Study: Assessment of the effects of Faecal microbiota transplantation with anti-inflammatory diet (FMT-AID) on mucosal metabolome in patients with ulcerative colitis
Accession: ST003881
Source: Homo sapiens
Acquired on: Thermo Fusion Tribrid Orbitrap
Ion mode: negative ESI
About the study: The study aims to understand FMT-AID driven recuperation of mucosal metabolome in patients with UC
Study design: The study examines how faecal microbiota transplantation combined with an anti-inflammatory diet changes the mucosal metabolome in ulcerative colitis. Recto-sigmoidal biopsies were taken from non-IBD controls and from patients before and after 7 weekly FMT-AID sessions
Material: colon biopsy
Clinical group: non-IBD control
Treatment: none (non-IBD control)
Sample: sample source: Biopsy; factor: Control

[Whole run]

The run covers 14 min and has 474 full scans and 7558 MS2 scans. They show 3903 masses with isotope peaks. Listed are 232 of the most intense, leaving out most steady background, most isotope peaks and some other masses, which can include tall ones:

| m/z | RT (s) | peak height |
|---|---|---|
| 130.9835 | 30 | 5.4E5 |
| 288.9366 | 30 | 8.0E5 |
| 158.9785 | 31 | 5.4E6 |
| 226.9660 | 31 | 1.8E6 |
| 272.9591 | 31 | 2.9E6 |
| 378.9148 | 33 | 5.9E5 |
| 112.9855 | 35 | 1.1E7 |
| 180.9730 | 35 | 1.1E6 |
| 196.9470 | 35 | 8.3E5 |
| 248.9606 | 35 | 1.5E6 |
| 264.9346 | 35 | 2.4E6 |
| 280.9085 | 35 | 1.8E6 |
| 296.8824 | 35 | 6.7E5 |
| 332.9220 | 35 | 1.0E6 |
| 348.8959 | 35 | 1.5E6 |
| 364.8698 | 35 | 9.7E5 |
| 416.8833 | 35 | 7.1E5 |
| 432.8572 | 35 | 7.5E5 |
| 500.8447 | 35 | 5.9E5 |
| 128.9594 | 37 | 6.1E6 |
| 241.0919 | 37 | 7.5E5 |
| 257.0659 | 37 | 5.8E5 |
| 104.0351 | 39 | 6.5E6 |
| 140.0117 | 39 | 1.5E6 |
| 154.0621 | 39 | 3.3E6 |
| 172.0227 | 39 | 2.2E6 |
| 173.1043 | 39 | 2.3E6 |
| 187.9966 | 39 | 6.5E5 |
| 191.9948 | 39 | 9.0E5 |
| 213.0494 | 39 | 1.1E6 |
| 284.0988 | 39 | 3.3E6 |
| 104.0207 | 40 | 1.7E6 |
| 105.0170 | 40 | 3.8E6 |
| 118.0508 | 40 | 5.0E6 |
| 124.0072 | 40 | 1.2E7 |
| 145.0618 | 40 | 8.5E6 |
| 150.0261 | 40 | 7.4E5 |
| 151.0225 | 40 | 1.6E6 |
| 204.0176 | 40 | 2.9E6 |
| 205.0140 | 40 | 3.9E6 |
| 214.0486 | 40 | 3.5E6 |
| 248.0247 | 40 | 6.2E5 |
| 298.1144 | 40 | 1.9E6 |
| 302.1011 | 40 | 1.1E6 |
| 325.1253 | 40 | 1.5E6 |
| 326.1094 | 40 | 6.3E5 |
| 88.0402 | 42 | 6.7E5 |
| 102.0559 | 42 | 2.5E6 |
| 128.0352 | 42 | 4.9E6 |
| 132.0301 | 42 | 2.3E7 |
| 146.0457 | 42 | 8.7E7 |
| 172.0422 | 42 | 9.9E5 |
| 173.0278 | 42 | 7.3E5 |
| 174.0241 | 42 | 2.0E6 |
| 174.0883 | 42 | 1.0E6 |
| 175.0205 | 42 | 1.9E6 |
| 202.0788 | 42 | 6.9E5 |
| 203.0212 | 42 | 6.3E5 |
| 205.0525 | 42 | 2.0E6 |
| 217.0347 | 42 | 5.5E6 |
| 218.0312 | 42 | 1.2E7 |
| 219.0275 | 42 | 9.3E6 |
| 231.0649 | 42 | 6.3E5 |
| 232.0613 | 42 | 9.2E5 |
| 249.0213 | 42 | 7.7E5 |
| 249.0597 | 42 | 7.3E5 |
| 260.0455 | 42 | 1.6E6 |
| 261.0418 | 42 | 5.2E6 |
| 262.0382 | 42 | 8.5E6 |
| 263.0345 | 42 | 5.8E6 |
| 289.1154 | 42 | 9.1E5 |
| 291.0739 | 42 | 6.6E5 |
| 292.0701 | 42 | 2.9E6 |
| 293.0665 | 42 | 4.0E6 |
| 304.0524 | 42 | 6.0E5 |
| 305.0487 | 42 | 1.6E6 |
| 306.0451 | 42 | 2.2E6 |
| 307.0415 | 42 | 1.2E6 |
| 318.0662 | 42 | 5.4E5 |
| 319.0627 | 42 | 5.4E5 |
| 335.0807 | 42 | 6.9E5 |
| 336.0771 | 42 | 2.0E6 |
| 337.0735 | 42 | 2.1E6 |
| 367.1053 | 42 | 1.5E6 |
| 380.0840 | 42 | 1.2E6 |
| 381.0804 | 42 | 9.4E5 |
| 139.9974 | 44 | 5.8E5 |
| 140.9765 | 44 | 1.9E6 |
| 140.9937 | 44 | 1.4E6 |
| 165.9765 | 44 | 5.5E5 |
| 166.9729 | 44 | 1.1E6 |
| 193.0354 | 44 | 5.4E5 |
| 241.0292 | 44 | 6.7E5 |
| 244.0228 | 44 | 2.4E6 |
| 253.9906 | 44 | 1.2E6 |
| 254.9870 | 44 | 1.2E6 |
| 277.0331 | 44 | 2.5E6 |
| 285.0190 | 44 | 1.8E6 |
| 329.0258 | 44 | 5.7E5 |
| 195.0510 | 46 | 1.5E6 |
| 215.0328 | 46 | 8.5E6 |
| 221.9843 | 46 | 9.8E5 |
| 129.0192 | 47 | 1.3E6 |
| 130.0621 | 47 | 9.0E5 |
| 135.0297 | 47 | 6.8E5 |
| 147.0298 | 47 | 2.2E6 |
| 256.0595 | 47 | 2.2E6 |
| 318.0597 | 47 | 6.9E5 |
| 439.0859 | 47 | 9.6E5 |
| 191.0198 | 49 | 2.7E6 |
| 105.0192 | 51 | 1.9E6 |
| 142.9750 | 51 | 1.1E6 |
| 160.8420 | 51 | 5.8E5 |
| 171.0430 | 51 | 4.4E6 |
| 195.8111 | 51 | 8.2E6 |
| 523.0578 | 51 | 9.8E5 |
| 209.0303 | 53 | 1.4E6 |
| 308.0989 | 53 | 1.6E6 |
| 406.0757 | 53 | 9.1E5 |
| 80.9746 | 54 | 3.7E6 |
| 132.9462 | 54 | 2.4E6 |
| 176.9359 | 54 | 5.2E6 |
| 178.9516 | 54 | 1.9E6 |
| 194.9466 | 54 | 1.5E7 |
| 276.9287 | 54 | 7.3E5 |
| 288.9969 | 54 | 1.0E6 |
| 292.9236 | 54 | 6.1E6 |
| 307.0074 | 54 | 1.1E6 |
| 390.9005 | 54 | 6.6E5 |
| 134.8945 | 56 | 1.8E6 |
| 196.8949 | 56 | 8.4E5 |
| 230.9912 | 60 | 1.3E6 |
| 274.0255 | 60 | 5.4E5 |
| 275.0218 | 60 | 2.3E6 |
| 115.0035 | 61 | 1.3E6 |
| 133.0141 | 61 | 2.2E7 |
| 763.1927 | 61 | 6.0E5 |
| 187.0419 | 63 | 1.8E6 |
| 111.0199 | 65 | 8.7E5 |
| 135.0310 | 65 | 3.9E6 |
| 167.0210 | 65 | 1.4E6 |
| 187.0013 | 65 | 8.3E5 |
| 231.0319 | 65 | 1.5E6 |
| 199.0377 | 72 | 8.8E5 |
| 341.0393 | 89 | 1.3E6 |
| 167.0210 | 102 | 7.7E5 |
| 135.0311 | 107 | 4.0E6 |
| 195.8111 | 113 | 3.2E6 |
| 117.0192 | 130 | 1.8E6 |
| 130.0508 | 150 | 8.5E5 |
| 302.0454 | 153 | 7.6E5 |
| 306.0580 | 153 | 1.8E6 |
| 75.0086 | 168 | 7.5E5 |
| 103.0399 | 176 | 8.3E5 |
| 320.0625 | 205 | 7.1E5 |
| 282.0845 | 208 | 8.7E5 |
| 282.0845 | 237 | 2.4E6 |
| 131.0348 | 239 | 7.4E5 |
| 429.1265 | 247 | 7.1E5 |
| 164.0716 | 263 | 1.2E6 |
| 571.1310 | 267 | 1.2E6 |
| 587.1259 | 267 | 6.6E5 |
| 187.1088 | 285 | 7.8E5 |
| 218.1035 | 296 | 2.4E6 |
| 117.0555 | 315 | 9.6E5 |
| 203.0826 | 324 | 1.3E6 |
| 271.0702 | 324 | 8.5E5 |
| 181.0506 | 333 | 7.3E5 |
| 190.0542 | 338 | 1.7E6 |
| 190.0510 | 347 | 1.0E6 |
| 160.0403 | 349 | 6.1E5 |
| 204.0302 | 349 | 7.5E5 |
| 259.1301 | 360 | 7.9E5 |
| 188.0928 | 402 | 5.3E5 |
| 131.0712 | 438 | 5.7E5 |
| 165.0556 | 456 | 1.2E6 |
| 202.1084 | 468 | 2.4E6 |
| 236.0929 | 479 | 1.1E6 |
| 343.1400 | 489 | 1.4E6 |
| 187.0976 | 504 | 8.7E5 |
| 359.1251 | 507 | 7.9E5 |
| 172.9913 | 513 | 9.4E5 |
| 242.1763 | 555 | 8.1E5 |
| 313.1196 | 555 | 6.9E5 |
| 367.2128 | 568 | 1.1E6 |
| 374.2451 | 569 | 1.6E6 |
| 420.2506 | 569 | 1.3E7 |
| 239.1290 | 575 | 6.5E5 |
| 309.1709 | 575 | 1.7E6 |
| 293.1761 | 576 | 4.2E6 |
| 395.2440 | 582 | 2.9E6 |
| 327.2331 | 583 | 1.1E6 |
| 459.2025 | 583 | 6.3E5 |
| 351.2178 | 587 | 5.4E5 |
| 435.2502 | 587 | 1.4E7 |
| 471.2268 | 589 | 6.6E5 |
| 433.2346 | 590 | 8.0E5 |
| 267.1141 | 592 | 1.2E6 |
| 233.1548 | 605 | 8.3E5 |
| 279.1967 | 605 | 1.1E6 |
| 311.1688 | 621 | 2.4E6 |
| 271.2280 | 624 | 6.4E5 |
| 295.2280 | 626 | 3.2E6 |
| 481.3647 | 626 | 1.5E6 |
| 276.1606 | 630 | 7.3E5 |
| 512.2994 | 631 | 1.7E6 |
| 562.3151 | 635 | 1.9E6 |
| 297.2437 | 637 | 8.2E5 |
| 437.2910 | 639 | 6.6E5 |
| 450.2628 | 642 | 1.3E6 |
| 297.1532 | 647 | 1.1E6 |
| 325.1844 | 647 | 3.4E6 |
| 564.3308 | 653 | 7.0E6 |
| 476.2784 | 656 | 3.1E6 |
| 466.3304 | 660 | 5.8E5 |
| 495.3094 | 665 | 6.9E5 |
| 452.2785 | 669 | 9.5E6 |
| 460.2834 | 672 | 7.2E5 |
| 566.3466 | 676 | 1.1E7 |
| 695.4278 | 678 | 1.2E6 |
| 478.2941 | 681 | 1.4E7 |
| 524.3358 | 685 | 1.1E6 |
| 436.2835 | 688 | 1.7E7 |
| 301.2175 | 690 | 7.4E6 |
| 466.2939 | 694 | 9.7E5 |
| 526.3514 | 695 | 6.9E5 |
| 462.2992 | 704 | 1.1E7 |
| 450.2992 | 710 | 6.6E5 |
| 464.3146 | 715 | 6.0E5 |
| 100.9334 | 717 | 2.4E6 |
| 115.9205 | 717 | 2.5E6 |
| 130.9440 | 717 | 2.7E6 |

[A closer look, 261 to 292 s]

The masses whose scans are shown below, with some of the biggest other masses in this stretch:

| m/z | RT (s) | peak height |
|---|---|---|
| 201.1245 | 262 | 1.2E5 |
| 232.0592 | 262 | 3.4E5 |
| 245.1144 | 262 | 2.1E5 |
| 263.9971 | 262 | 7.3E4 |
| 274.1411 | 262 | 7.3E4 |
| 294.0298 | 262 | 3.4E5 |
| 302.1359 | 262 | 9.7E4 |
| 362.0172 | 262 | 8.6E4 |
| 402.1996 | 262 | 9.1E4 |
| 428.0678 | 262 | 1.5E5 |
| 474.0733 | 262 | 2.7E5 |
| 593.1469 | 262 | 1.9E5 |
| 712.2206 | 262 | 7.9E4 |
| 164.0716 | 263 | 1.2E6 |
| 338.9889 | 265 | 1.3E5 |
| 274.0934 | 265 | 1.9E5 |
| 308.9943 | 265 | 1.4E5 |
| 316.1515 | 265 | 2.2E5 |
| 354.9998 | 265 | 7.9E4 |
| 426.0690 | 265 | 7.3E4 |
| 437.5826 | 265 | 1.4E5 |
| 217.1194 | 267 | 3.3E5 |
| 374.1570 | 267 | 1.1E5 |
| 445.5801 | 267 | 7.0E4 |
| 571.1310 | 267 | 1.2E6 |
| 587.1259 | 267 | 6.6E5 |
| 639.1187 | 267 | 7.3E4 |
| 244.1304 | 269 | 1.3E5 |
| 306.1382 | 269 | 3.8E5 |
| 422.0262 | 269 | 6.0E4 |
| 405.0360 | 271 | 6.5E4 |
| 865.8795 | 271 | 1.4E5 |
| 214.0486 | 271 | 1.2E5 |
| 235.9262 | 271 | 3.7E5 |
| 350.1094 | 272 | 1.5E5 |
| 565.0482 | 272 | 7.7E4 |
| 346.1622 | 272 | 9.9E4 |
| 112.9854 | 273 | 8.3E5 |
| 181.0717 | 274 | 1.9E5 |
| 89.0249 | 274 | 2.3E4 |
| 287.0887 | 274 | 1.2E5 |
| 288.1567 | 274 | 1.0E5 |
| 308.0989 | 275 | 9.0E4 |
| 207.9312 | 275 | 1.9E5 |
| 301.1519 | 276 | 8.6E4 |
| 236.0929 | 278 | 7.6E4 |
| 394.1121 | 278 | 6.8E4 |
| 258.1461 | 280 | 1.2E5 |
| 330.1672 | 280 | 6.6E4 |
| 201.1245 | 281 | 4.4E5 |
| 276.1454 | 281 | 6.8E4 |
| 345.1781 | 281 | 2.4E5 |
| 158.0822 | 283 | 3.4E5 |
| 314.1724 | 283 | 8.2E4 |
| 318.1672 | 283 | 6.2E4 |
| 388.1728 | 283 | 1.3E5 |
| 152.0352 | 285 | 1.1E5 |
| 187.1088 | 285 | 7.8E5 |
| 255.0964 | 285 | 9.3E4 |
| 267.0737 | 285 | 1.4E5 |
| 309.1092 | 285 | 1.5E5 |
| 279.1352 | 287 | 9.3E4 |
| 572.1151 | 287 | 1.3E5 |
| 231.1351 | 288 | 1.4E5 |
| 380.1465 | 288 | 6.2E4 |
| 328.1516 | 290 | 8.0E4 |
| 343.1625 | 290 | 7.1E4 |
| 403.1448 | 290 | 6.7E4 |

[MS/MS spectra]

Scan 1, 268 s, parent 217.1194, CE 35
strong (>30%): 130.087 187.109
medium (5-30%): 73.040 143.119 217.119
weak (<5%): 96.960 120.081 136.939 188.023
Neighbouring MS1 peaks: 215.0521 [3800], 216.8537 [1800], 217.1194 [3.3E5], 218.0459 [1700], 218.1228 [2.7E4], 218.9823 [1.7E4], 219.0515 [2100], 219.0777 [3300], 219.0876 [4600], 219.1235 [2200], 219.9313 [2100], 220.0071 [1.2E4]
Likely Serylleucine, CC(C)CC(NC(=O)C(N)CO)C(=O)O or a close isomer (C9H18N2O4, [M-H]-).
Peaks: 73.040: C2H5N2O-; 130.087: C6H12NO2- loss of C3H5NO2; 143.119: C7H15N2O- loss of C2H2O3; 187.109: C8H15N2O3- loss of CH2O; 217.119: C9H17N2O4- (precursor)
Chance of each structure for C9H18N2O4 [M-H]-: Serylleucine, CC(C)CC(NC(=O)C(N)CO)C(=O)O: 0.39; Ser-Ile, CCC(C)C(NC(=O)C(N)CO)C(=O)O: 0.12; not listed: 0.49

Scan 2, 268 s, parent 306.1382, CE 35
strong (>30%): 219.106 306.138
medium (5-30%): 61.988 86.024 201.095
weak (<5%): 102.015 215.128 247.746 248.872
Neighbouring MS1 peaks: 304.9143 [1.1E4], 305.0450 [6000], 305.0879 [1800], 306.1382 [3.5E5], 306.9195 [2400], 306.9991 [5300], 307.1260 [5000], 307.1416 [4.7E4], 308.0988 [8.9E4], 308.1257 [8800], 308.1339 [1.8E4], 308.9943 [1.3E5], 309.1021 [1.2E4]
Tentative composition C13H24NO5S-.
Peaks: 86.024: C3H4NO2-; 201.095: C10H17O2S-; 219.106: C10H19O3S- loss of C3H5NO2; 306.138: C13H24NO5S- (precursor)

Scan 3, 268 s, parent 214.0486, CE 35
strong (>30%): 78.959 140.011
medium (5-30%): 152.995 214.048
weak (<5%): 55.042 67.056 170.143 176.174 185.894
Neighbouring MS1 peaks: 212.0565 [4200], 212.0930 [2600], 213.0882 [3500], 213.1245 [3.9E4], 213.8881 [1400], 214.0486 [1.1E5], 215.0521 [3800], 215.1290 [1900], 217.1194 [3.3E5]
Composition C5H13NO6P-; not identified further.
Peaks: 78.959: O3P-; 140.011: C2H7NO4P- loss of C3H6O2; 152.995: C3H6O5P- loss of C2H7NO; 214.048: C5H13NO6P- (precursor)

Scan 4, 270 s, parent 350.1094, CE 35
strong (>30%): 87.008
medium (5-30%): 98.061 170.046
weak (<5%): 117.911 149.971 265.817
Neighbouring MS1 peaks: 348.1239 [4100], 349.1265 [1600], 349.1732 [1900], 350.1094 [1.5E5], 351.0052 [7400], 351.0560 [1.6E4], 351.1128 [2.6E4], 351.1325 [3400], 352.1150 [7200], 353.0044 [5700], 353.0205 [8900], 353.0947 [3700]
Likely formula C13H21NO10 ([M-H]-, ion C13H20NO10-).
Peaks: 87.008: C3H3O3-; 98.061: C5H8NO-; 170.046: C7H8NO4-
Chance of each structure for C13H21NO10 [M-H]-: N-Acetyl-9-O-acetylneuraminic acid, CC(=O)NC1C(O)CC(O)(C(=O)O)OC1C(O)C(O)COC(C)=O: 0.47; 7-O-Acetyl-N-acetylneuraminic acid, CC(=O)NC1C(O)CC(O)(C(=O)O)OC1C(OC(C)=O)C(O)CO: 0.10; CC(=O)NC(C(O)CC(=O)C(=O)O)C(O)C(O)C(O)COC(C)=O: 0.05; CC(=O)NC1C(O)CC(O)(C(=O)O)OC1C(O)C(CO)OC(C)=O: 0.04; CC(=O)NC1C(OC(C)=O)CC(O)(C(=O)O)OC1C(O)C(O)CO: 0.03; not listed: 0.31

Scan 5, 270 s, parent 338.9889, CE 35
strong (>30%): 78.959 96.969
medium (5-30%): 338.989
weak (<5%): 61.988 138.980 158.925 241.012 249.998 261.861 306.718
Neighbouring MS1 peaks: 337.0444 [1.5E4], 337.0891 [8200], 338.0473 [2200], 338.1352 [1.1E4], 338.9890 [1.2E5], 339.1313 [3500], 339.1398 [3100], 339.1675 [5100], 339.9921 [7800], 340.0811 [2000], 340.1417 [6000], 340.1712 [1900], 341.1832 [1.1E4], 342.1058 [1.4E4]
Likely formula C6H14O12P2 ([M-H]-, ion C6H13O12P2-).
Peaks: 78.959: O3P-; 96.969: H2O4P-; 241.012: C6H10O8P- loss of H3PO4; 338.989: C6H13O12P2- (precursor)

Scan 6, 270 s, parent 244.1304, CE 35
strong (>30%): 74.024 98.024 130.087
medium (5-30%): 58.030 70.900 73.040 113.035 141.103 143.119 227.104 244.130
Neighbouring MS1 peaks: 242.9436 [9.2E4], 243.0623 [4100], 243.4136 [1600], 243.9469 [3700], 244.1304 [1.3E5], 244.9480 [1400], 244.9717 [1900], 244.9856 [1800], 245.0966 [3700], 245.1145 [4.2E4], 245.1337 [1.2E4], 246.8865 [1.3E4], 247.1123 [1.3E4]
Composition C10H18N3O4-; not identified further.
Peaks: 58.030: C2H4NO-; 73.040: C2H5N2O-; 74.024: C2H4NO2-; 98.024: C4H4NO2-; 113.035: C4H5N2O2-; 130.087: C6H12NO2-; 141.103: C7H13N2O-; 143.119: C7H15N2O-; 227.104: C10H15N2O4- loss of NH3; 244.130: C10H18N3O4- (precursor)

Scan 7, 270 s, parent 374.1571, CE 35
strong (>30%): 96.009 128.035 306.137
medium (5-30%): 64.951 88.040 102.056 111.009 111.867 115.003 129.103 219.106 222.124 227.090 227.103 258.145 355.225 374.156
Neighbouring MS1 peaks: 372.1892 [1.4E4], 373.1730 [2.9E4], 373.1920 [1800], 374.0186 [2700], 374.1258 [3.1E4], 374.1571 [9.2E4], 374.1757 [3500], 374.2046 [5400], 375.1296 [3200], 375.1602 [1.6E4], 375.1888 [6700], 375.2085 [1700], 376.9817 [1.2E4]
Tentative composition C15H24N3O8-.
Peaks: 88.040: C3H6NO2-; 96.009: C4H2NO2-; 102.056: C4H8NO2-; 111.009: C5H3O3-; 115.003: C4H3O4-; 128.035: C5H6NO3-; 129.103: C6H13N2O-; 222.124: C11H16N3O2-; 227.090: C9H13N3O4-•; 227.103: C10H15N2O4-; 258.145: C11H20N3O4-; 374.156: C15H24N3O8- (precursor)

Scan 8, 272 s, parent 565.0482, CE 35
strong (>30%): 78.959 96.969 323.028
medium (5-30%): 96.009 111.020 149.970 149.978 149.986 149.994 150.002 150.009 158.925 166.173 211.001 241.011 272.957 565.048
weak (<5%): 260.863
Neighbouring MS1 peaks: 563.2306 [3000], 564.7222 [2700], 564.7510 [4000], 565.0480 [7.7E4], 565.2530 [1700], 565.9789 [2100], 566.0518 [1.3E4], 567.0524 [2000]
C15H24N2O17P2, [M-H]-: Uridine diphosphate glucose or an isomer (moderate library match). O=c1nc(O)ccn1C1OC(COP(=O)(O)OP(=O)(O)OC2OC(CO)C(O)C(O)C2O)C(O)C1O.
Peaks: 78.959: O3P-; 96.969: H2O4P-; 111.020: C4H3N2O2-; 211.001: C5H8O7P-; 241.011: C6H10O8P-; 323.028: C9H12N2O9P-; 565.048: C15H23N2O17P2- (precursor)

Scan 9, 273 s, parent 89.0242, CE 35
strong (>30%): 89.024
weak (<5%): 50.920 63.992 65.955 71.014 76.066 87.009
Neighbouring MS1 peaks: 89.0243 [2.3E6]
[M-H]- of C3H6O3; best candidate, uncertain: Dihydroxyacetone, O=C(CO)CO.

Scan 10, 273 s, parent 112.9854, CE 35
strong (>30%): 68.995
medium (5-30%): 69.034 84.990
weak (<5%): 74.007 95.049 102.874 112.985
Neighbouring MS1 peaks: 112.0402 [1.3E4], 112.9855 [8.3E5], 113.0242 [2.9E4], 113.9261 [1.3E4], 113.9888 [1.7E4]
Likely Trifluoroacetic acid, O=C(O)C(F)(F)F (C2HF3O2, [M-H]-).
Peaks: 68.995: CF3- loss of CO2; 84.990: CF3O- loss of CO; 112.985: C2F3O2- (precursor)
Chance of each structure for C2HF3O2 [M-H]-: Trifluoroacetic acid, O=C(O)C(F)(F)F: 0.81; not listed: 0.19

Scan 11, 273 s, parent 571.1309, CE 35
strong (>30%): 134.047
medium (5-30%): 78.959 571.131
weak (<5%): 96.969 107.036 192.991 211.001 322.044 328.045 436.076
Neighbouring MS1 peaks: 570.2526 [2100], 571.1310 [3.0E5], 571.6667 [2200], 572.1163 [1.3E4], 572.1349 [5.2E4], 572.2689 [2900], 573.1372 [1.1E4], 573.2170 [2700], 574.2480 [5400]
Tentatively Nc1ccn(C2OC(COP(=O)(O)OC3C(CO)OC(n4cnc5c(N)ncnc54)C3O)C(O)C2O)c(=O)n1 or a related isomer (C19H25N8O11P, [M-H]-).
Peaks: 78.959: O3P-; 134.047: C5H4N5-; 571.131: C19H24N8O11P- (precursor)
Chance of each structure for C19H25N8O11P [M-H]-: Nc1ccn(C2OC(COP(=O)(O)OC3C(CO)OC(n4cnc5c(N)ncnc54)C3O)C(O)C2O)c(=O)n1: 0.28; CpA, Nc1ccn(C2OC(CO)C(OP(=O)(O)OCC3OC(n4cnc5c(N)ncnc54)C(O)C3O)C2O)c(=O)n1: 0.20; Nc1ccn(C2OC(CO)C(O)C2OP(=O)(O)OCC2OC(n3cnc4c(N)ncnc43)C(O)C2O)c(=O)n1: 0.13; Nc1ccn(C2OC(COP(=O)(O)OC3C(O)C(CO)OC3n3cnc4c(N)ncnc43)C(O)C2O)c(=O)n1: 0.07; not listed: 0.32

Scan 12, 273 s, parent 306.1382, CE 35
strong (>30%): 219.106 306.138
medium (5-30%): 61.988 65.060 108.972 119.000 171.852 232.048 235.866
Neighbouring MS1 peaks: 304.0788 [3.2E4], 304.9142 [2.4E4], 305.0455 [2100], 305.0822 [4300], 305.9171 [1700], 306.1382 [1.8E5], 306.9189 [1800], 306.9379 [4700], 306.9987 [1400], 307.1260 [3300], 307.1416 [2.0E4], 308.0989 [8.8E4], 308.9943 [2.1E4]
Tentative formulas, best first: C13H24NO5S- 0.66. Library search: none.

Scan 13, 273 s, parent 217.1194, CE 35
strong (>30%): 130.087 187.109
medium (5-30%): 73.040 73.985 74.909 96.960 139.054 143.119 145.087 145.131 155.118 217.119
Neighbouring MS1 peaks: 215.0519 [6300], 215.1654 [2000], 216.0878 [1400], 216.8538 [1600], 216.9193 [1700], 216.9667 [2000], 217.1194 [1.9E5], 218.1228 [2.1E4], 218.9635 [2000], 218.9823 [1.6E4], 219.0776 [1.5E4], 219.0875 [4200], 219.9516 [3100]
Likely Serylleucine, CC(C)CC(NC(=O)C(N)CO)C(=O)O or a close isomer (C9H18N2O4, [M-H]-).
Peaks: 73.040: C2H5N2O-; 130.087: C6H12NO2- loss of C3H5NO2; 143.119: C7H15N2O- loss of C2H2O3; 145.087: C7H13O3- loss of C2H4N2O; 155.118: C8H15N2O- loss of CH2O3; 187.109: C8H15N2O3- loss of CH2O; 217.119: C9H17N2O4- (precursor)
Chance of each structure for C9H18N2O4 [M-H]-: Serylleucine, CC(C)CC(NC(=O)C(N)CO)C(=O)O: 0.38; Ser-Ile, CCC(C)C(NC(=O)C(N)CO)C(=O)O: 0.12; not listed: 0.50

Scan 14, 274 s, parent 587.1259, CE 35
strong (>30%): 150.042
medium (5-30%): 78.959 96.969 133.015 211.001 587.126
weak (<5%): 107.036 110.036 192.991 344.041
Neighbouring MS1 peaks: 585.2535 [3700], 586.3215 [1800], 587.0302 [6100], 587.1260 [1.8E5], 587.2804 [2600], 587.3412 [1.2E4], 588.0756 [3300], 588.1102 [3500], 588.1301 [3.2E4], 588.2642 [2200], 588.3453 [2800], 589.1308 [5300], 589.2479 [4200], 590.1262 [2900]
Tentatively Nc1ccn(C2OC(COP(=O)(O)OC3C(CO)OC(n4cnc5c(=O)[nH]c(N)nc54)C3O)C(O)C2O)c(=O)n1 or a related isomer (C19H25N8O12P, [M-H]-).
Peaks: 78.959: O3P-; 96.969: H2O4P-; 150.042: C5H4N5O-; 587.126: C19H24N8O12P- (precursor)
Chance of each structure for C19H25N8O12P [M-H]-: Nc1ccn(C2OC(COP(=O)(O)OC3C(CO)OC(n4cnc5c(=O)[nH]c(N)nc54)C3O)C(O)C2O)c(=O)n1: 0.42; Nc1ccn(C2OC(CO)C(OP(=O)(O)OCC3OC(n4cnc5c(=O)[nH]c(N)nc54)C(O)C3O)C2O)c(=O)n1: 0.24; N=c1ccn(C2OC(CO)C(O)C2OP(=O)(O)OCC2OC(n3cnc4c(O)nc(=N)[nH]c43)C(O)C2O)c(O)n1: 0.08; Nc1ccn(C2OC(COP(=O)(O)OC3C(O)C(CO)OC3n3cnc4c(=O)[nH]c(N)nc43)C(O)C2O)c(=O)n1: 0.04; Nc1ccn(C2OC(COP(=O)(O)OCC3OC(n4cnc5c(=O)[nH]c(N)nc54)C(O)C3O)C(O)C2O)c(=O)n1: 0.04; not listed: 0.18

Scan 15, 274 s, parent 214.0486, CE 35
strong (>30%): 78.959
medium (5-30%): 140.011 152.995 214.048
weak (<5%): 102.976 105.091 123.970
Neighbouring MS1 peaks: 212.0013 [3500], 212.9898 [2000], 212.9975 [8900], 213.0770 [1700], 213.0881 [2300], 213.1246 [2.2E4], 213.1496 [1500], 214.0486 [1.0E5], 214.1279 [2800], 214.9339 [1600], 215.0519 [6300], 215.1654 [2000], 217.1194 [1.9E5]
Composition C5H13NO6P-; not identified further. Likely class: Glycerophospholipids.
Peaks: 78.959: O3P-; 140.011: C2H7NO4P- loss of C3H6O2; 152.995: C3H6O5P- loss of C2H7NO; 214.048: C5H13NO6P- (precursor)

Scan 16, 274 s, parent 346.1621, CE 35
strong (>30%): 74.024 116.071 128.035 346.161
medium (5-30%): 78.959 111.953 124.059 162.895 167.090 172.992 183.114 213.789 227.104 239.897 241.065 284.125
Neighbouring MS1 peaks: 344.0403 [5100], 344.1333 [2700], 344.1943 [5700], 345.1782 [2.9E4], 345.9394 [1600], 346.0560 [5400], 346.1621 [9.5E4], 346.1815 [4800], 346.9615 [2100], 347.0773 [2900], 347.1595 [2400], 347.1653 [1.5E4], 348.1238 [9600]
Tentative composition C14H24N3O7-.
Peaks: 74.024: C2H4NO2-; 116.071: C5H10NO2-; 128.035: C5H6NO3-; 183.114: C9H15N2O2-; 227.104: C10H15N2O4-; 284.125: C12H18N3O5- loss of C2H6O2; 346.161: C14H24N3O7- (precursor)

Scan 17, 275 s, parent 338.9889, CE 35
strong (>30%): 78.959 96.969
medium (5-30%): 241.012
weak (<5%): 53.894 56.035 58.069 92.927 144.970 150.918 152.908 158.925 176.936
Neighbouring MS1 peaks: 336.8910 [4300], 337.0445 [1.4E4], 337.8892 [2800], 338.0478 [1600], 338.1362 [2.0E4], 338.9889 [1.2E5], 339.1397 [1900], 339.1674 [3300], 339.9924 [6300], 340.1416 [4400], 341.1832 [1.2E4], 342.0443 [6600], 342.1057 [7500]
Likely formula C6H14O12P2 ([M-H]-, ion C6H13O12P2-). Likely class: Organooxygen compounds.
Peaks: 78.959: O3P-; 96.969: H2O4P-; 241.012: C6H10O8P- loss of H3PO4

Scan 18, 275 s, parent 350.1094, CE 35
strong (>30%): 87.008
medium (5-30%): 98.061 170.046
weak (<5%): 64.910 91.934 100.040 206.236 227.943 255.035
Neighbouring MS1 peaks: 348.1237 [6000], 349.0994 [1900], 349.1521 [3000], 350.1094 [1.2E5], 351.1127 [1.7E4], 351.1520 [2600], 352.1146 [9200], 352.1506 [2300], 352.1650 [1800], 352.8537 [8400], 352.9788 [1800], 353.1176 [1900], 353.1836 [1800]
Likely formula C13H21NO10 ([M-H]-, ion C13H20NO10-).
Peaks: 87.008: C3H3O3-; 98.061: C5H8NO-; 170.046: C7H8NO4-
Chance of each structure for C13H21NO10 [M-H]-: N-Acetyl-9-O-acetylneuraminic acid, CC(=O)NC1C(O)CC(O)(C(=O)O)OC1C(O)C(O)COC(C)=O: 0.47; 7-O-Acetyl-N-acetylneuraminic acid, CC(=O)NC1C(O)CC(O)(C(=O)O)OC1C(OC(C)=O)C(O)CO: 0.10; CC(=O)NC(C(O)CC(=O)C(=O)O)C(O)C(O)C(O)COC(C)=O: 0.05; CC(=O)NC1C(O)CC(O)(C(=O)O)OC1C(O)C(CO)OC(C)=O: 0.04; CC(=O)NC1C(OC(C)=O)CC(O)(C(=O)O)OC1C(O)C(O)CO: 0.03; not listed: 0.31

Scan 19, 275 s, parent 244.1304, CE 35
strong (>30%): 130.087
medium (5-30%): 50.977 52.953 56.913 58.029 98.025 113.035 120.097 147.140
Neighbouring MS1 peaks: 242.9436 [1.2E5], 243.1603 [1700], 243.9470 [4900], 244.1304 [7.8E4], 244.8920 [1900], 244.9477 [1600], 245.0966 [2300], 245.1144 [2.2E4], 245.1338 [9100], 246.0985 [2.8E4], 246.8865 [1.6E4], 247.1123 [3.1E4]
Composition C10H18N3O4-; not identified further.
Peaks: 58.029: C2H4NO-; 98.025: C4H4NO2-; 113.035: C4H5N2O2-; 130.087: C6H12NO2-

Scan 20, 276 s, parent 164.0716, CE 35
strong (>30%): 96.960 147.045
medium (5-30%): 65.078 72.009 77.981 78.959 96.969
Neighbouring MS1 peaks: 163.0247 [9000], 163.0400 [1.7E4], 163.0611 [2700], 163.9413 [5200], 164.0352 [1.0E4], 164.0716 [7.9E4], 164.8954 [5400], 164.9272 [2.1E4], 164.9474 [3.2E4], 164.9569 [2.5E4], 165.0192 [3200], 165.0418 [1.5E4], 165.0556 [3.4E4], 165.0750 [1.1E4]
Tentative composition C9H10NO2-. A better scan would help confirm this. Much of the strong signal is not assigned to this ion.

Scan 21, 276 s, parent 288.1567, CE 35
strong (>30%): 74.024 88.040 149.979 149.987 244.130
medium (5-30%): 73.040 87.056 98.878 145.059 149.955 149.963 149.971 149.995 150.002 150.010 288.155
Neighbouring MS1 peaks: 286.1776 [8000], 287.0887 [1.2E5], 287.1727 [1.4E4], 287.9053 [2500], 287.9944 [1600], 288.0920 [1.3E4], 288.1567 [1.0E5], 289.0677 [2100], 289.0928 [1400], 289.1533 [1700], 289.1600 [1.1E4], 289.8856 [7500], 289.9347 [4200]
Likely formula C12H23N3O5 ([M-H]-, ion C12H22N3O5-).
Peaks: 73.040: C2H5N2O-; 74.024: C2H4NO2-; 87.056: C3H7N2O-; 88.040: C3H6NO2-; 244.130: C10H18N3O4- loss of C2H4O; 288.155: C12H22N3O5- (precursor)

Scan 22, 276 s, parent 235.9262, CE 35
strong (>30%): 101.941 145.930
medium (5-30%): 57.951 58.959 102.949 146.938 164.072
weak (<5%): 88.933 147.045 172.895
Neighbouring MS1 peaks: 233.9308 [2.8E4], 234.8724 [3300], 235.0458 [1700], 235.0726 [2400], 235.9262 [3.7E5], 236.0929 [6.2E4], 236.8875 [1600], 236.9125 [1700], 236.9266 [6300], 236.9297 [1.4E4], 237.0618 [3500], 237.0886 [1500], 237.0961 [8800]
Likely inorganic or metal-containing ion.

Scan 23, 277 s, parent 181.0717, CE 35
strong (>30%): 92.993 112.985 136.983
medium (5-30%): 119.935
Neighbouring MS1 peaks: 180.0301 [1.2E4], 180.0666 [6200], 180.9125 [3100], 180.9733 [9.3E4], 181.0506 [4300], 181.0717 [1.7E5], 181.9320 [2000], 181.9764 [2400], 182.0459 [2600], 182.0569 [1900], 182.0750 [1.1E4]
Tentative composition C6H13O6-. Much of the strong signal is not assigned to this ion.

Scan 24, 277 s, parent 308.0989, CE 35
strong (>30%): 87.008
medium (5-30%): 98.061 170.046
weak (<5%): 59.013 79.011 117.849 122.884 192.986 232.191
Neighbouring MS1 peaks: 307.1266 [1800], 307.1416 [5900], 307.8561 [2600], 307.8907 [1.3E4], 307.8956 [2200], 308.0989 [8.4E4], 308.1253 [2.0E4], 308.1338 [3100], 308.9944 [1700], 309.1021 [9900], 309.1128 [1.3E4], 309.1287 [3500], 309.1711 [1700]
[M-H]- of C11H19NO9; best candidate, uncertain: N-acetylneuraminate, CC(=O)NC1C(O)CC(O)(C(=O)O)OC1C(O)C(O)CO.
Peaks: 59.013: C2H3O2-; 87.008: C3H3O3-; 98.061: C5H8NO-; 170.046: C7H8NO4-
Chance of each structure for C11H19NO9 [M-H]-: N-acetylneuraminate, CC(=O)NC1C(O)CC(O)(C(=O)O)OC1C(O)C(O)CO: 0.52; Aceneuramic acid, CC(=O)NC(C(O)CC(=O)C(=O)O)C(O)C(O)C(O)CO: 0.08; not listed: 0.40

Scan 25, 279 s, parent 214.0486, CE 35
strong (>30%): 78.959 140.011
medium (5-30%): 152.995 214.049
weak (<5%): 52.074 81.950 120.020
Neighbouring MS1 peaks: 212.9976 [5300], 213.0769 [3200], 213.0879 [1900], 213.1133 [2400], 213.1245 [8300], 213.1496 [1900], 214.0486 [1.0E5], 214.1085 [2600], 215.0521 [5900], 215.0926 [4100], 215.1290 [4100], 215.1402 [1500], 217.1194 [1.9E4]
Composition C5H13NO6P-; not identified further. Likely class: Glycerophospholipids.
Peaks: 78.959: O3P-; 140.011: C2H7NO4P- loss of C3H6O2; 152.995: C3H6O5P- loss of C2H7NO; 214.049: C5H13NO6P- (precursor)

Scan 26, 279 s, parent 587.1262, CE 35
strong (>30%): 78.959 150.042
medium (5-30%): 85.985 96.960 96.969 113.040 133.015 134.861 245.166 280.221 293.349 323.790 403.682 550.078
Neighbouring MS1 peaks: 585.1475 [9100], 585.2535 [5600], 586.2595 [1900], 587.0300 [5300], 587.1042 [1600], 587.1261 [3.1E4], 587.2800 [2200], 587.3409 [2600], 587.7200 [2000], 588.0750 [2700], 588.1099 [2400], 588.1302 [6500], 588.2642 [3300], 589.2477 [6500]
Tentatively Nc1ccn(C2OC(COP(=O)(O)OC3C(CO)OC(n4cnc5c(=O)[nH]c(N)nc54)C3O)C(O)C2O)c(=O)n1 or a related isomer (C19H25N8O12P, [M-H]-).
Peaks: 78.959: O3P-; 96.969: H2O4P-; 113.040: C9H5-; 150.042: C5H4N5O-; 245.166: C15H21N2O-
Chance of each structure for C19H25N8O12P [M-H]-: Nc1ccn(C2OC(COP(=O)(O)OC3C(CO)OC(n4cnc5c(=O)[nH]c(N)nc54)C3O)C(O)C2O)c(=O)n1: 0.35; Nc1ccn(C2OC(CO)C(OP(=O)(O)OCC3OC(n4cnc5c(=O)[nH]c(N)nc54)C(O)C3O)C2O)c(=O)n1: 0.10; N=c1ccn(C2OC(CO)C(O)C2OP(=O)(O)OCC2OC(n3cnc4c(O)nc(=N)[nH]c43)C(O)C2O)c(O)n1: 0.07; Nc1ccn(C2OC(COP(=O)(O)OCC3OC(n4cnc5c(=O)[nH]c(N)nc54)C(O)C3O)C(O)C2O)c(=O)n1: 0.06; Nc1ccn(C2OC(COP(=O)(O)OC3C(O)C(CO)OC3n3cnc4c(=O)[nH]c(N)nc43)C(O)C2O)c(=O)n1: 0.06; not listed: 0.36

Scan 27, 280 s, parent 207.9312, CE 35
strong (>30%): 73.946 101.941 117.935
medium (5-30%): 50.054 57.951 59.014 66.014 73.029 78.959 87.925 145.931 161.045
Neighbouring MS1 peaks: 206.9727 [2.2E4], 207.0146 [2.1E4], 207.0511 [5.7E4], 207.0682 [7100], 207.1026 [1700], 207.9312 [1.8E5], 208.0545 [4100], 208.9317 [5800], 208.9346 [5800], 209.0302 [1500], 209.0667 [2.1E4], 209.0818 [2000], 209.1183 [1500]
Likely inorganic or metal-containing ion.

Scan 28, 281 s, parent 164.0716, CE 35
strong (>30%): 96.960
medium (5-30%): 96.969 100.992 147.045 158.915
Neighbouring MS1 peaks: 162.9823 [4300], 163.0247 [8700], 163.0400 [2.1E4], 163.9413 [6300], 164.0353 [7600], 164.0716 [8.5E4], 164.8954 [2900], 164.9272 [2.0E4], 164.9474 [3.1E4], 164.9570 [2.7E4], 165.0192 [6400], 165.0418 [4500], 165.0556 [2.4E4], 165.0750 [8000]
Tentative composition C9H10NO2-. Much of the strong signal is not assigned to this ion.

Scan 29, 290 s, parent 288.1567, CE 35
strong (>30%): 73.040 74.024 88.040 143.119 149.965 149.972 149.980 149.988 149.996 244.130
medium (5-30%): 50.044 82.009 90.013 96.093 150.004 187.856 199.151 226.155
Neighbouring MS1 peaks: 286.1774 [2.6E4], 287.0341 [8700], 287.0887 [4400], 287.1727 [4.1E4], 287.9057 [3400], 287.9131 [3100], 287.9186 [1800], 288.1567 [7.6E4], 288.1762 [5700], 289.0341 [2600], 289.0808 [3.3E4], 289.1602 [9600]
Likely formula C12H23N3O5 ([M-H]-, ion C12H22N3O5-).
Peaks: 73.040: C2H5N2O-; 74.024: C2H4NO2-; 88.040: C3H6NO2-; 143.119: C7H15N2O-; 226.155: C11H20N3O2- loss of CH2O3; 244.130: C10H18N3O4- loss of C2H4O

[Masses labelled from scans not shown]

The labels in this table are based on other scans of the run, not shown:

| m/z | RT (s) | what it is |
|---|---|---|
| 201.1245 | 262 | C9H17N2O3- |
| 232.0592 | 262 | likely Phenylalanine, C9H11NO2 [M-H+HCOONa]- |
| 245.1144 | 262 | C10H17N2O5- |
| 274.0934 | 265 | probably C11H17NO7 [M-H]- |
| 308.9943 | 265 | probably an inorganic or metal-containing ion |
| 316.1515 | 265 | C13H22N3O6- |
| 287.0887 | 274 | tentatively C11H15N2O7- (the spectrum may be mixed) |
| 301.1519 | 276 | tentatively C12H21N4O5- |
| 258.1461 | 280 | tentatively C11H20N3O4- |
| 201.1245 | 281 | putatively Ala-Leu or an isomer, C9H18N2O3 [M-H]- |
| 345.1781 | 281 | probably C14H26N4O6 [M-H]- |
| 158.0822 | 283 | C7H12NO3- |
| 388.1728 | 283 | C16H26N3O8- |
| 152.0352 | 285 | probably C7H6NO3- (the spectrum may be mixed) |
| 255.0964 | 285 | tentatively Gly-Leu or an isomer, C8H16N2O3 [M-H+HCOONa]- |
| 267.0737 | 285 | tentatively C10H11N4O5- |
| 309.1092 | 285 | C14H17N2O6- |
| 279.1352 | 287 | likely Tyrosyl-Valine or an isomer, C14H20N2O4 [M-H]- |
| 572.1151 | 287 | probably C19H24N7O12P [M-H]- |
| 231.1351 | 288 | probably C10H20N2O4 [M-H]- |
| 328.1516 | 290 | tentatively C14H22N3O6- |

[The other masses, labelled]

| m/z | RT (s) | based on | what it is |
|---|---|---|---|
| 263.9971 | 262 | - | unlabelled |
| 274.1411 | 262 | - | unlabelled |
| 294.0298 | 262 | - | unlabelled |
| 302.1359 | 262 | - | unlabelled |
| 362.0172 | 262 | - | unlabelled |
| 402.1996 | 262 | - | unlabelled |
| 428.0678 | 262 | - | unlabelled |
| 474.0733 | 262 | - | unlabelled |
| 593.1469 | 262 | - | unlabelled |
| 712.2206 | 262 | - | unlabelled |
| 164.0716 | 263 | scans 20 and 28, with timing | probably [M-H]- of the molecule that gives 232.0592 (likely Phenylalanine) |
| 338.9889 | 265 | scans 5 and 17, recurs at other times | probably C6H14O12P2 [M-H]- (perhaps background, or a peak's tail) |
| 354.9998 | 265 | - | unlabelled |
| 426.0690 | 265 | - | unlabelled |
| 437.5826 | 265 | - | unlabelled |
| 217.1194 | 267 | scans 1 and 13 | likely Serylleucine or an isomer, C9H18N2O4 [M-H]- |
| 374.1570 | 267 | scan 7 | tentatively C15H24N3O8- |
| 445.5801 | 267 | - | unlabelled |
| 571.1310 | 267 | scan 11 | tentatively Nc1ccn(C2OC(COP(=O)(O)OC3C(CO)OC(n4cnc5c(N)ncnc54)C3O)C(O)C2O)c(=O)n1 or an isomer, C19H25N8O11P [M-H]- |
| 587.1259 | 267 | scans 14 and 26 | tentatively Nc1ccn(C2OC(COP(=O)(O)OC3C(CO)OC(n4cnc5c(=O)[nH]c(N)nc54)C3O)C(O)C2O)c(=O)n1 or an isomer, C19H25N8O12P [M-H]- |
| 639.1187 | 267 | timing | probably [M-H+HCOONa]- of the molecule that gives 571.1310 (C19H25N8O11P) |
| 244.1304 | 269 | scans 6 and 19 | C10H18N3O4- |
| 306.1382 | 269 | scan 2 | tentatively C13H24NO5S- |
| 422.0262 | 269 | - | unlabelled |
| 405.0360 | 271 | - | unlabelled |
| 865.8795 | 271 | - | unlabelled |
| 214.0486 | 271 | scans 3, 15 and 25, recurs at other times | C5H13NO6P- (perhaps background, or a peak's tail) |
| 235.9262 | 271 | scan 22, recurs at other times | probably an inorganic or metal-containing ion (perhaps background, or a peak's tail) |
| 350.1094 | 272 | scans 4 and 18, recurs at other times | probably C13H21NO10 [M-H]- (perhaps background, or a peak's tail) |
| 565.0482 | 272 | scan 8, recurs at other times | tentatively Uridine diphosphate glucose or an isomer, C15H24N2O17P2 [M-H]- (perhaps background, or a peak's tail) |
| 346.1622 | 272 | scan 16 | tentatively C14H24N3O7- |
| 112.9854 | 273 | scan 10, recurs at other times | likely Trifluoroacetic acid, C2HF3O2 [M-H]-, usually a lab contaminant (perhaps background, or a peak's tail) |
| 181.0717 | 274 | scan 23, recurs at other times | tentatively C6H13O6- (the spectrum may be mixed) (perhaps background, or a peak's tail) |
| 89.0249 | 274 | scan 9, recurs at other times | tentatively Dihydroxyacetone, C3H6O3 [M-H]- (perhaps background, or a peak's tail) |
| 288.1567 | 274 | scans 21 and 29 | probably C12H23N3O5 [M-H]- |
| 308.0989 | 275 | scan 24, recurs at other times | tentatively N-acetylneuraminate, C11H19NO9 [M-H]- (perhaps background, or a peak's tail) |
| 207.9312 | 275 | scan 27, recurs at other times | probably an inorganic or metal-containing ion (perhaps background, or a peak's tail) |
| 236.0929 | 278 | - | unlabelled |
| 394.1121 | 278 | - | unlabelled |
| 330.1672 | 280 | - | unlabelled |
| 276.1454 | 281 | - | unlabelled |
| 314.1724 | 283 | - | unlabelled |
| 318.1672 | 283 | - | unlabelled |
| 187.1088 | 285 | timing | probably [M-H]- of the molecule that gives 255.0964 (tentatively Gly-Leu or an isomer) |
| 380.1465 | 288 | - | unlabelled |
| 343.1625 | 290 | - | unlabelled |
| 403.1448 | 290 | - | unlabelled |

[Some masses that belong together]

- At 262 s, 2 masses probably come from one molecule, likely Phenylalanine (C9H11NO2): 232.0592 [M-H+HCOONa]- and 164.0716 [M-H]-.
- At 267 s, 2 masses probably come from one molecule, tentatively Nc1ccn(C2OC(COP(=O)(O)OC3C(CO)OC(n4cnc5c(N)ncnc54)C3O)C(O)C2O)c(=O)n1 or an isomer (C19H25N8O11P): 571.1310 [M-H]- and 639.1187 [M-H+HCOONa]-.
- At 285 s, 2 masses probably come from one molecule, tentatively Gly-Leu or an isomer (C8H16N2O3): 255.0964 [M-H+HCOONa]- and 187.1088 [M-H]-.